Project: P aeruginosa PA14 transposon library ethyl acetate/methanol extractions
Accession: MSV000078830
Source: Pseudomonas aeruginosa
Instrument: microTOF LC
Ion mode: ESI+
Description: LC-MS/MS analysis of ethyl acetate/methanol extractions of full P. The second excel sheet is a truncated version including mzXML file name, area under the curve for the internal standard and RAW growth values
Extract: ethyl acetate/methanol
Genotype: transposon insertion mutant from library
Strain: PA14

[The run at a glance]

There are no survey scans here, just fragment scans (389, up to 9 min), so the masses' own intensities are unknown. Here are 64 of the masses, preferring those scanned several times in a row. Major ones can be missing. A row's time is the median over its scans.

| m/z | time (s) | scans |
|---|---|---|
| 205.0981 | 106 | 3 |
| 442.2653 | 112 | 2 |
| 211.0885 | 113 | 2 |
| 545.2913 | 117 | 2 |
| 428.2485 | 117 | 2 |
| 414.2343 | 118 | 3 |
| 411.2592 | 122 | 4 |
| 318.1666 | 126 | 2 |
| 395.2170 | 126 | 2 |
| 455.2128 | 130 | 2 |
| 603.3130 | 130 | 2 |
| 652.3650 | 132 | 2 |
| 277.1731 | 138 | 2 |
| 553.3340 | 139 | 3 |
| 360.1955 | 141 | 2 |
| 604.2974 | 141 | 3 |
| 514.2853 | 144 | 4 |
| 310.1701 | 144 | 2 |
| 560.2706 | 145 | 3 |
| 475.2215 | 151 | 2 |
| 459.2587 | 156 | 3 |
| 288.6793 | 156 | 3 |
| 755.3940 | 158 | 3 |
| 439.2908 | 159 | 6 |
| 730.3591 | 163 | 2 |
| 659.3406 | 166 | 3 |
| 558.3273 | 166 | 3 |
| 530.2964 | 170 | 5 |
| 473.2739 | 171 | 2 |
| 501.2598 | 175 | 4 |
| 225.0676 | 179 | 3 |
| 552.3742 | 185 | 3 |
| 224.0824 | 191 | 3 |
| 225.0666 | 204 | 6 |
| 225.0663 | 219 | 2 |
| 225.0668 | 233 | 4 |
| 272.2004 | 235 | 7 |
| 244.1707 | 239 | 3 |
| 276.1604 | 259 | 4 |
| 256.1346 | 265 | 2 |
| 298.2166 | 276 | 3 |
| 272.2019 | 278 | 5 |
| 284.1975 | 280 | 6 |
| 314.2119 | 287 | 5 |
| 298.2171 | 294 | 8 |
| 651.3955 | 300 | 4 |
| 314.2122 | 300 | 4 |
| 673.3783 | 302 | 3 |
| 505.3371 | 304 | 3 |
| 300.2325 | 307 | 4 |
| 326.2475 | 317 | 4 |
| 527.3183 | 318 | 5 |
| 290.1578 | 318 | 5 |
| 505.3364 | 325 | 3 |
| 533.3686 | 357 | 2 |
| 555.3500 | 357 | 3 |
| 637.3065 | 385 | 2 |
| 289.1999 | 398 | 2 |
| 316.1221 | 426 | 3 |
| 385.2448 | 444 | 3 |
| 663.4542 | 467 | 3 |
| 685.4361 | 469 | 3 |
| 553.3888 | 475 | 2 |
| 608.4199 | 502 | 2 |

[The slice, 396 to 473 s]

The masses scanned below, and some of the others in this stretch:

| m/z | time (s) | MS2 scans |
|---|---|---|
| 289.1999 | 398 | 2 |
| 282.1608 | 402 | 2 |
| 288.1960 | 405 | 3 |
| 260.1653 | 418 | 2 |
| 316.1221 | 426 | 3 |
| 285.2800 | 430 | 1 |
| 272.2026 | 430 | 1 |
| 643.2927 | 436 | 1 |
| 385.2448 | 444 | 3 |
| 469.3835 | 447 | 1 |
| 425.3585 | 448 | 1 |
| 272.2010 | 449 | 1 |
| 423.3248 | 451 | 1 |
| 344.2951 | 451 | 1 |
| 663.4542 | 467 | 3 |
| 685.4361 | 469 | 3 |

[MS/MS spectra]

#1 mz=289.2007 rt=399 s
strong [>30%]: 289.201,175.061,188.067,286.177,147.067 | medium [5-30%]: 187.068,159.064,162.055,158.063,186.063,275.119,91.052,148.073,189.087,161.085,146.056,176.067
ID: Best ion formula, uncertain: C18H26NO2+. What was isolated is the M+1 isotope of that ion.

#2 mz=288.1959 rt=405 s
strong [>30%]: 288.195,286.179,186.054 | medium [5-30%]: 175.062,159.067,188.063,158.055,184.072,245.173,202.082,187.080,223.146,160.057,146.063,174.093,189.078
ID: Best ion formula, uncertain: C18H26NO2+.

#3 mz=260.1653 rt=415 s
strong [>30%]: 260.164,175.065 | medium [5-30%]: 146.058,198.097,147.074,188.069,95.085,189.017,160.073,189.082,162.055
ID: [M+H]+ of C16H21NO2; best candidate, uncertain: 2-heptyl-3-hydroxy-4(1H)-Quinolone, CCCCCCCc1nc2ccccc2c(O)c1O. Class: Quinolines and derivatives.
Structure candidates for C16H21NO2 [M+H]+, most likely first:
- 2-heptyl-3-hydroxy-4(1H)-Quinolone, CCCCCCCc1nc2ccccc2c(O)c1O 51%
- other 49%
Annotated peaks:
- m/z 95.085 C7H11+
- m/z 146.058 C9H8NO+
- m/z 162.055 C9H8NO2+
- m/z 188.069 C11H10NO2+
- m/z 260.164 precursor

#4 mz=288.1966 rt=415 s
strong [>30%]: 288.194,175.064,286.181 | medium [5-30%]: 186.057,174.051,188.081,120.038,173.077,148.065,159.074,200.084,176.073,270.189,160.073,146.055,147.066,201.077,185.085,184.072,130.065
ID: Best ion formula, uncertain: C18H26NO2+.

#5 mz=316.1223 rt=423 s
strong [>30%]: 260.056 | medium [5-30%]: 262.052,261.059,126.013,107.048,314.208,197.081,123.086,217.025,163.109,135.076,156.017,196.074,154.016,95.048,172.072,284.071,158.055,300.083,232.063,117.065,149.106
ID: Likely Bumetrizole, Cc1cc(-n2nc3ccc(Cl)cc3n2)c(O)c(C(C)(C)C)c1 (C17H18ClN3O, [M+H]+). Class: Azoles.
Structure candidates for C17H18ClN3O [M+H]+, most likely first:
- Bumetrizole, Cc1cc(-n2nc3ccc(Cl)cc3n2)c(O)c(C(C)(C)C)c1 83%
- other 17%
Annotated peaks:
- m/z 95.048 C6H7O+
- m/z 107.048 C7H7O+
- m/z 149.106 C9H13N2+
- m/z 154.016 C6H5ClN3+ from *n1nc2ccc(Cl)cc2n1
- m/z 196.074 C13H10NO+
- m/z 232.063 C12H11ClN3+
- m/z 260.056 C13H11ClN3O+ from *c1cc(C)cc(-n2nc3ccc(Cl)cc3n2)c1O

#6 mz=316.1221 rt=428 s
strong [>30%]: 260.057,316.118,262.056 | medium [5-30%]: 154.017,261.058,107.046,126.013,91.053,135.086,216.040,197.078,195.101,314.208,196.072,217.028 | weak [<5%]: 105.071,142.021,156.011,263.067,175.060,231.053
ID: [M+H]+ of C17H18ClN3O; best candidate, uncertain: Bumetrizole, Cc1cc(-n2nc3ccc(Cl)cc3n2)c(O)c(C(C)(C)C)c1. This scan alone may not settle the call.
Structure candidates for C17H18ClN3O [M+H]+, most likely first:
- Bumetrizole, Cc1cc(-n2nc3ccc(Cl)cc3n2)c(O)c(C(C)(C)C)c1 51%
- other 49%
Annotated peaks:
- m/z 91.053 C7H7+
- m/z 105.071 C8H9+
- m/z 154.017 C6H5ClN3+
- m/z 260.057 C13H11ClN3O+
- m/z 316.118 precursor

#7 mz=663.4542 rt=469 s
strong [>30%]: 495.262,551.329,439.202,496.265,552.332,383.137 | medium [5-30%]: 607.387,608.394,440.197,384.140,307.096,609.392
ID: Likely Tris(2,4-di-tert-butylphenyl)phosphate, CC(C)(C)c1ccc(OP(=O)(Oc2ccc(C(C)(C)C)cc2C(C)(C)C)Oc2ccc(C(C)(C)C)cc2C(C)(C)C)c(C(C)(C)C)c1 (C42H63O4P, [M+H]+). Class: Organic phosphoric acids and derivatives.
Structure candidates for C42H63O4P [M+H]+, most likely first:
- Tris(2,4-di-tert-butylphenyl)phosphate, CC(C)(C)c1ccc(OP(=O)(Oc2ccc(C(C)(C)C)cc2C(C)(C)C)Oc2ccc(C(C)(C)C)cc2C(C)(C)C)c(C(C)(C)C)c1 84%
- other 16%
Annotated peaks:
- m/z 383.137 C22H24O4P+
- m/z 439.202 C26H32O4P+
- m/z 495.262 C30H40O4P+
- m/z 551.329 C34H48O4P+
- m/z 607.387 C38H56O4P+

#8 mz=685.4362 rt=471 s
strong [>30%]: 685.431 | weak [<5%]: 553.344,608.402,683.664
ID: Appears at about the same time as scan 7, and together they fit one molecule, C42H63O4P, as [M+H]+ there and [M+Na]+ here. Tris(2,4-di-tert-butylphenyl)phosphate, CC(C)(C)c1ccc(OP(=O)(Oc2ccc(C(C)(C)C)cc2C(C)(C)C)Oc2ccc(C(C)(C)C)cc2C(C)(C)C)c(C(C)(C)C)c1; C42H63O4P, [M+Na]+. No standard was run. This ion alone may not settle the call.

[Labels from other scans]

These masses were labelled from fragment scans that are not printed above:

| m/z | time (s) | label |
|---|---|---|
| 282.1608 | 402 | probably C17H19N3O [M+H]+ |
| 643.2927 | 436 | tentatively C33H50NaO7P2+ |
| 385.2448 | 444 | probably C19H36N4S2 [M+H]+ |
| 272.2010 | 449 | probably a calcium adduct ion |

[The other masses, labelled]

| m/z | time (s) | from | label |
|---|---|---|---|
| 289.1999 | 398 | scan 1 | perhaps an isotope peak of C18H26NO2+ |
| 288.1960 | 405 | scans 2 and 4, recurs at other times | tentatively C18H26NO2+ (perhaps background, or a peak's tail) |
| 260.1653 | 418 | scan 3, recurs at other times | tentatively 2-heptyl-3-hydroxy-4(1H)-Quinolone, C16H21NO2 [M+H]+ (perhaps background, or a peak's tail) |
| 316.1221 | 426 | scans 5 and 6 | likely Bumetrizole, C17H18ClN3O [M+H]+, usually a lab contaminant |
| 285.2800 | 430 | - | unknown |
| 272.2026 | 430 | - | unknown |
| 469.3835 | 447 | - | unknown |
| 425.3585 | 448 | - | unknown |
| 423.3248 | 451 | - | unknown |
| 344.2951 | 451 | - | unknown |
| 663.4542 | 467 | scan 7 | likely Tris(2,4-di-tert-butylphenyl)phosphate, C42H63O4P [M+H]+, usually a lab contaminant |
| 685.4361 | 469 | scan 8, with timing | probably [M+Na]+ of the molecule that gives 663.4542 (likely Tris(2,4-di-tert-butylphenyl)phosphate), usually a lab contaminant |

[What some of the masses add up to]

- At 467 s, 2 masses probably come from one molecule, likely Tris(2,4-di-tert-butylphenyl)phosphate (C42H63O4P), usually a lab contaminant: 663.4542 [M+H]+ and 685.4361 [M+Na]+.